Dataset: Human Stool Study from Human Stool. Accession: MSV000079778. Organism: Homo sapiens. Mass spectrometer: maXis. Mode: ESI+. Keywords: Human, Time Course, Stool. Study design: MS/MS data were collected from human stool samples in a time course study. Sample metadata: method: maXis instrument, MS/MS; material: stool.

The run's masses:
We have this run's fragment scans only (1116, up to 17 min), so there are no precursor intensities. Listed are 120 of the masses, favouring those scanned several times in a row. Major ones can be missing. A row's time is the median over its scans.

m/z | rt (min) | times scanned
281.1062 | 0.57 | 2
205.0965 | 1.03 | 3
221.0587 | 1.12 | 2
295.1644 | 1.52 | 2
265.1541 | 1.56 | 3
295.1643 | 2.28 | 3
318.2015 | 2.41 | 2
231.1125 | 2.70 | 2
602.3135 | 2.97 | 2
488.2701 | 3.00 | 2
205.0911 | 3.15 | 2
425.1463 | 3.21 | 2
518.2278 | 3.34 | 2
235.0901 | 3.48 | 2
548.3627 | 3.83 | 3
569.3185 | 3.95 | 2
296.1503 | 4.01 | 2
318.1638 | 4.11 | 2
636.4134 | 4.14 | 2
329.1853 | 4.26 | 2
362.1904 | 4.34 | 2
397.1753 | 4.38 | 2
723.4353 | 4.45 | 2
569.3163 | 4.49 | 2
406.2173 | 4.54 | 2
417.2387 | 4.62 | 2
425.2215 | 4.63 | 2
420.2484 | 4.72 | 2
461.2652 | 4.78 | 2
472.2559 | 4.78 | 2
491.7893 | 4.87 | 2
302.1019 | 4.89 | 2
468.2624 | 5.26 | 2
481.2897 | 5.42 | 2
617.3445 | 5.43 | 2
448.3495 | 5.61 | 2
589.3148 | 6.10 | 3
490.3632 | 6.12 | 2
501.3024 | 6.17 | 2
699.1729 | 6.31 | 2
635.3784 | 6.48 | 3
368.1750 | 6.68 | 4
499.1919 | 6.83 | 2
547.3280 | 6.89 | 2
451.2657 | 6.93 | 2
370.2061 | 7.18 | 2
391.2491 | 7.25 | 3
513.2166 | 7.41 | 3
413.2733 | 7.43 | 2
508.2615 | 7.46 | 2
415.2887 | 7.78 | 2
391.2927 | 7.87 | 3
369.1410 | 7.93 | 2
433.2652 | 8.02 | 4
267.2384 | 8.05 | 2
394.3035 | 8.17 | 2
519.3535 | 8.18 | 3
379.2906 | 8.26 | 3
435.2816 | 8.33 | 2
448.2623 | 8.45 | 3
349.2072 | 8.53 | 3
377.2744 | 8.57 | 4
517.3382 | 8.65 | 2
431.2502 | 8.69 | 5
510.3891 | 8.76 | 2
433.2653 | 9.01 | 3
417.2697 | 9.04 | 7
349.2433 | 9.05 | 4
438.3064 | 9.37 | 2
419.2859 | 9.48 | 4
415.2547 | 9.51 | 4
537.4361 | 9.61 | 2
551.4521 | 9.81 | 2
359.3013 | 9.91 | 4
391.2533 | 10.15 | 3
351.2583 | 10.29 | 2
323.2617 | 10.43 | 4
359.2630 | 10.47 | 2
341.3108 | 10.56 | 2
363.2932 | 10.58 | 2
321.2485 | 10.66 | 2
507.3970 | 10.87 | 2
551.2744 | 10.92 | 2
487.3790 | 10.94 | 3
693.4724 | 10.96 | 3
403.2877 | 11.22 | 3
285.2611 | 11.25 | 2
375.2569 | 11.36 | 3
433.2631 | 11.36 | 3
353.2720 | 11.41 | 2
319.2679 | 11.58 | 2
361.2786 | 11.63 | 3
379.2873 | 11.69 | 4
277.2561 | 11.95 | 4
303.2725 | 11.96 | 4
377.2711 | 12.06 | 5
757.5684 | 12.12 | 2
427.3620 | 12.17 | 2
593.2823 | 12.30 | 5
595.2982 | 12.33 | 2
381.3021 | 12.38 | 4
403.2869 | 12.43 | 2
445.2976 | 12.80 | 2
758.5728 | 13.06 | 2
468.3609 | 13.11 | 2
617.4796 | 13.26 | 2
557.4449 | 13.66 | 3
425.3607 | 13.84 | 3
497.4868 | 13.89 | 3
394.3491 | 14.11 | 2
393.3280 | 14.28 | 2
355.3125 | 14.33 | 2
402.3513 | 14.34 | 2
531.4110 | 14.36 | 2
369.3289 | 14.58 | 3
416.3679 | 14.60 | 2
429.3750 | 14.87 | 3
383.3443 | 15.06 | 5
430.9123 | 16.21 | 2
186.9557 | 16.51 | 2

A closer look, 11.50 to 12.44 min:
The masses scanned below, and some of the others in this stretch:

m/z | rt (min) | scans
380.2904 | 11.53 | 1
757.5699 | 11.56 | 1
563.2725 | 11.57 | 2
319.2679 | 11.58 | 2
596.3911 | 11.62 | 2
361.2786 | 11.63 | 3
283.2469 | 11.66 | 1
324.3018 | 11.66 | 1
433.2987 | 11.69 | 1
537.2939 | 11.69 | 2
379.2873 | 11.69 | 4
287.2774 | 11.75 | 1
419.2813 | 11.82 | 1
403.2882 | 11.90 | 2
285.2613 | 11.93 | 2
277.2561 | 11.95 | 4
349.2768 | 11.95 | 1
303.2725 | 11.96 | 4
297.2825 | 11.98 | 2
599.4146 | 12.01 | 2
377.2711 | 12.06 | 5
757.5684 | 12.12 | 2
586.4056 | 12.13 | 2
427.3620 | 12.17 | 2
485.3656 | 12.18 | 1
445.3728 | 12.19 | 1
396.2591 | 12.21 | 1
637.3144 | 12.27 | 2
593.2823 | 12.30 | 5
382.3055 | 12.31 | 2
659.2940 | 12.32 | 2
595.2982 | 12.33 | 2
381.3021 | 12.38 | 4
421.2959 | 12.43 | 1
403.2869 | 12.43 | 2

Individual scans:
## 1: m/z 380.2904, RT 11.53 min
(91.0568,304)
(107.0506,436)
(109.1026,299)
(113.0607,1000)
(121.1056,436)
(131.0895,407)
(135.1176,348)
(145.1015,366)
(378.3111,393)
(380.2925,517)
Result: Small ions: 135.1176 C10H15+, 109.1026 C8H13+.

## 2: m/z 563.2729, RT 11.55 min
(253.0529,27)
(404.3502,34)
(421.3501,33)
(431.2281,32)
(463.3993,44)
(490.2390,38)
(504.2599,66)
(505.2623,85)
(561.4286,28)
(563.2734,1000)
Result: Losses from the precursor: C5H8O4 to 431.2281.

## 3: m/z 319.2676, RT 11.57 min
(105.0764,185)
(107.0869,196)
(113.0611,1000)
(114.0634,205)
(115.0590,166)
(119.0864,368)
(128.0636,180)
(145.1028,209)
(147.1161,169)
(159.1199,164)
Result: Small ions: 107.0869 C8H11+.

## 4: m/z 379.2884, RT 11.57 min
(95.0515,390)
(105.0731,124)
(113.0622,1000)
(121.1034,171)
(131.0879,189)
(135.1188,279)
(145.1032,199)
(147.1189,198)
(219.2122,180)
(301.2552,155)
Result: Small ions: 135.1188 C10H15+.

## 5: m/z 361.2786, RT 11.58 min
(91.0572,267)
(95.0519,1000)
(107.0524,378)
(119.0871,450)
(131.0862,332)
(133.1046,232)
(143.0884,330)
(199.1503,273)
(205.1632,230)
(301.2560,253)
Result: Losses from the precursor: C2H4O2 to 301.2560.

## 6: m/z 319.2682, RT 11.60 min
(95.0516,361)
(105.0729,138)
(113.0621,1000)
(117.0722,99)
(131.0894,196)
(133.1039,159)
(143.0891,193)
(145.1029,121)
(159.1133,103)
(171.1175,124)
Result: Not annotated.

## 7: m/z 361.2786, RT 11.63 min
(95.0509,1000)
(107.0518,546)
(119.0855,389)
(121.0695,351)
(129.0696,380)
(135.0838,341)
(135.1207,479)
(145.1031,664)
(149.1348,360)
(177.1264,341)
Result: Candidate ion formulas, none certain: C20H41O3S+, score 0.09. Small ions: 95.0509 C6H7O+.

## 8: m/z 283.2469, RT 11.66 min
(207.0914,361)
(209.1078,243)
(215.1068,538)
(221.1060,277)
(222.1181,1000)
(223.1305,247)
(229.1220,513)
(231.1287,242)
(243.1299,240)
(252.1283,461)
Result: No confident match or formula.

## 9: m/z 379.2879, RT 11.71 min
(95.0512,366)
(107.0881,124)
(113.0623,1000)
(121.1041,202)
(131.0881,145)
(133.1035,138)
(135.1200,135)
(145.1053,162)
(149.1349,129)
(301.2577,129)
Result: Ion formula probably C23H39O4+. This spectrum alone may not be enough to confirm it. Much of the strong signal is not assigned to this ion.

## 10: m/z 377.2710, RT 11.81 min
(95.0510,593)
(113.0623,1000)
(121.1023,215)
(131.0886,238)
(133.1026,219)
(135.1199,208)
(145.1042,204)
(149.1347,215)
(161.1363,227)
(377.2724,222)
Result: Small ions: 121.1023 C9H13+, 95.0510 C6H7O+.

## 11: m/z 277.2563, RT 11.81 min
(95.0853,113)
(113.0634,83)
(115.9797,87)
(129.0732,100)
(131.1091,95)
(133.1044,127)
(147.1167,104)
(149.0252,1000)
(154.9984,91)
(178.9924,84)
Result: Unknown.

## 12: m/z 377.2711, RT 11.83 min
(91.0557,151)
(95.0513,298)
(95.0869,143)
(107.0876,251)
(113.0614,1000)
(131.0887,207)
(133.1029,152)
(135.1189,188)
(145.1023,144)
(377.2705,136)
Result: Small ions: 113.0614 C6H9O2+, 95.0869 C7H11+.

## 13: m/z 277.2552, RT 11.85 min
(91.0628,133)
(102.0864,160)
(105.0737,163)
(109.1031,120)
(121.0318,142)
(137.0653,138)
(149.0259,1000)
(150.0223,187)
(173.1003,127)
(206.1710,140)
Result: Small ions: 109.1031 C8H13+.

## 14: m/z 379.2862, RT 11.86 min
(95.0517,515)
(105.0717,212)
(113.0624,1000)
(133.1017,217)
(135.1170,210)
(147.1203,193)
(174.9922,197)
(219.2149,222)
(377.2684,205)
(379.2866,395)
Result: Ion formula probably C23H39O4+. This scan alone may not settle the call. Much of the strong signal is not assigned to this ion.

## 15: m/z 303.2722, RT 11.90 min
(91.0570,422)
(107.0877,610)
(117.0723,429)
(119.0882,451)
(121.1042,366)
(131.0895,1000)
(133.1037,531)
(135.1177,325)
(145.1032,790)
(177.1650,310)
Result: Small ions: 135.1177 C10H15+.

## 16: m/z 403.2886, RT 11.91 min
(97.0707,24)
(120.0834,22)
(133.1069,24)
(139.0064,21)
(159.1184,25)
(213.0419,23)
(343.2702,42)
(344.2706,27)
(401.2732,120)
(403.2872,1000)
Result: Ion formula probably C25H39O4+. This scan alone may not settle the call.

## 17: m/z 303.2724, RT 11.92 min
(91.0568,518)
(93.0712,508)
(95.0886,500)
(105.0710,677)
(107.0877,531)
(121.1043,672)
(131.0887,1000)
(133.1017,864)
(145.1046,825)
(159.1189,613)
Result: Ion formula probably C21H35O+. Much of the strong signal is not assigned to this ion.

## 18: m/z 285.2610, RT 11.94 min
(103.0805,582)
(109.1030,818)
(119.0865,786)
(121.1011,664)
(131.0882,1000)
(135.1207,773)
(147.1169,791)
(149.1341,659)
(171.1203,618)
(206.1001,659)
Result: Ion formula probably C21H33+. This scan alone may not settle the call. Much of the strong signal is not assigned to this ion.

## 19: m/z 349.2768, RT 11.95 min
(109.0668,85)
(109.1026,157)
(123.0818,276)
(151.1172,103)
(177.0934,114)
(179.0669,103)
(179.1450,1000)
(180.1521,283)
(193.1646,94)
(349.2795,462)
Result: Likely formula C22H36O3 ([M+H]+, ion C22H37O3+). This scan alone may not settle the call. Confidence 0.88.
Assigned peaks: 109.1026: C8H13+; 123.0818: C8H11O+; 179.1450: C12H19O+
Possible structures for C22H36O3 [M+H]+ (probability): 12,15-Epoxy-13,14-dimethyleicosa-10,12,14-trienoic acid, CCCCCc1oc(C=CCCCCCCCCC(=O)O)c(C)c1C (45%); 10-(4-octylfuran-3-yl)dec-8-enoic acid, CCCCCCCCc1cocc1CC=CCCCCCCC(=O)O (4%); not listed (51%)

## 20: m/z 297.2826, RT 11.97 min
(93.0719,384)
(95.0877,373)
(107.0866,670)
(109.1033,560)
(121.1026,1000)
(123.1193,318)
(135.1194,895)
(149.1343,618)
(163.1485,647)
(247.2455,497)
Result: A weak lead: FA 18:1 methyl ester, C19H36O2, [M+H]+. Much of the strong signal is not assigned to this ion.

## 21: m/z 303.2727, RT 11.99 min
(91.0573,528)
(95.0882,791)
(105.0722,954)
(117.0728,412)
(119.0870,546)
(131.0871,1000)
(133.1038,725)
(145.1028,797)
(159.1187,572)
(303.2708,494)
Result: No confident match or formula.

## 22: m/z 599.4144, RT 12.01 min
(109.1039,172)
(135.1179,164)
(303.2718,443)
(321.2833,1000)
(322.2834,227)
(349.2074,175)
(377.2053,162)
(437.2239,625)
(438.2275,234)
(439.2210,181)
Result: Small ions: 135.1179 C10H15+.

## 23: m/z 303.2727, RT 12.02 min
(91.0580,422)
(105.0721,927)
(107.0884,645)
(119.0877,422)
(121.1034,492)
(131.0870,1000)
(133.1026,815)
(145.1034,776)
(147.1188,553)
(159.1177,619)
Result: No annotation.

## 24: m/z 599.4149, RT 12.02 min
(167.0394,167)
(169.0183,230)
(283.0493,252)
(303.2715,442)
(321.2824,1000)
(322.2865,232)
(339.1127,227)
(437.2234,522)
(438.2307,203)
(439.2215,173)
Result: No annotation.

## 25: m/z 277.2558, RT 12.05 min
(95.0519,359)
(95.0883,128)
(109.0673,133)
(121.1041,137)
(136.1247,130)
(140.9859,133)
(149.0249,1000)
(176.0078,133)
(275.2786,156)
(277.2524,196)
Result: Ion formula probably C19H33O+. This scan alone may not settle the call. Much of the strong signal is not assigned to this ion.

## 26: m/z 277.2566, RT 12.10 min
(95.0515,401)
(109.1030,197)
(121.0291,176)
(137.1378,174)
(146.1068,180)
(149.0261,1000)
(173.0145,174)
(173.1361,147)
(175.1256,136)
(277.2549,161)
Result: Small ions: 109.1030 C8H13+.

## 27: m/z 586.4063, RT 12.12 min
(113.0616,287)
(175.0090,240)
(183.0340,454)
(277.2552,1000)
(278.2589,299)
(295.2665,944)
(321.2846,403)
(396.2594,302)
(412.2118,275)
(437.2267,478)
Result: Small ions: 113.0616 C6H9O2+.

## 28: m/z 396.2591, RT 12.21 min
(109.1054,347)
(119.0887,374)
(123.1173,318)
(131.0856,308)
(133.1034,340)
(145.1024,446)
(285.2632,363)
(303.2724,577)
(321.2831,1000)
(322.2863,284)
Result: No annotation.

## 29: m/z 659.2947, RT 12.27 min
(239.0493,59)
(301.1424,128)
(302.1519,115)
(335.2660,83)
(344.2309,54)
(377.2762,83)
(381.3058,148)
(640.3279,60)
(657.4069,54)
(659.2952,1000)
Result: Unknown.

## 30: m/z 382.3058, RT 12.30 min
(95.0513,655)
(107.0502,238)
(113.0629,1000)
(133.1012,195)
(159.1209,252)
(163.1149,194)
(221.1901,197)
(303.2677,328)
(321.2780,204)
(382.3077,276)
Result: Unassigned.

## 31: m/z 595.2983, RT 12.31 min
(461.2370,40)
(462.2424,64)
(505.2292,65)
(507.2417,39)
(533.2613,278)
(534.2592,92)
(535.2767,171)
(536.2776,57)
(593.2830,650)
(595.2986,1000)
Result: Candidate ion formulas, none certain: C28H43N4O10+, score 0.15. Losses from the precursor: C2H4O2 to 535.2767.

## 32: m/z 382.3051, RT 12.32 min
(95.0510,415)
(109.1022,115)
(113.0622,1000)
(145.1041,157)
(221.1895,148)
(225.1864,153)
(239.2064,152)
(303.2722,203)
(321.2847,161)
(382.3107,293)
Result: Small ions: 109.1022 C8H13+, 95.0510 C6H7O+.

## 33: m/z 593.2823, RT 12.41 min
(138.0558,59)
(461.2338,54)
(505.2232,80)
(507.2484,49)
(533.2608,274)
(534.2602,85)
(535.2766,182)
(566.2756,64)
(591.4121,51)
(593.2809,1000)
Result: Losses from the precursor: HCN to 566.2756, C2H4O2 to 533.2608.

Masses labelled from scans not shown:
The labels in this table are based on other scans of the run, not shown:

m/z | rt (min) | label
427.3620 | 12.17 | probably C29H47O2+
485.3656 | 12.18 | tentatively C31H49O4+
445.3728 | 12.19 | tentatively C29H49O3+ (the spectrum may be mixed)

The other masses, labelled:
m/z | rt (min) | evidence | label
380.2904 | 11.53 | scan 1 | unknown
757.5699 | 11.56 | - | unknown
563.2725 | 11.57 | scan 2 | unknown
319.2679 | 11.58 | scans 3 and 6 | unknown
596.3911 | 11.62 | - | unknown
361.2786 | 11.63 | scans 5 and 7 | unknown
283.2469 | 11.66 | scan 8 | unknown
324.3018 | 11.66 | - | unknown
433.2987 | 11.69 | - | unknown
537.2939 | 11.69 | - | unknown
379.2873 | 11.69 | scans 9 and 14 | tentatively C23H39O4+ (the spectrum may be mixed)
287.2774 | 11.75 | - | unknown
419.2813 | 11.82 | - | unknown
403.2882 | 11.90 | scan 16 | tentatively C25H39O4+
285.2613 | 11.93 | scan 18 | tentatively C21H33+ (the spectrum may be mixed)
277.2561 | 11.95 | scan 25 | tentatively C19H33O+ (the spectrum may be mixed)
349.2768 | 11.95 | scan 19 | probably C22H36O3 [M+H]+
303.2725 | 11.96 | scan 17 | tentatively C21H35O+ (the spectrum may be mixed)
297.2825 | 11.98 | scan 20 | tentatively FA 18:1 methyl ester, C19H36O2 [M+H]+ (the spectrum may be mixed)
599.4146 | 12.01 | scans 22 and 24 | unknown
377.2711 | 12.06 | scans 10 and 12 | unknown
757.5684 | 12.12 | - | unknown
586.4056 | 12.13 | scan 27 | unknown
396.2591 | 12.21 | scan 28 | unknown
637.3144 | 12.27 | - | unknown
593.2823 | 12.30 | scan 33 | unknown
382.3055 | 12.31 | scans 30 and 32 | unknown
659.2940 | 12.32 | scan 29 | unknown
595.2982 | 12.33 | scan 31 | unknown
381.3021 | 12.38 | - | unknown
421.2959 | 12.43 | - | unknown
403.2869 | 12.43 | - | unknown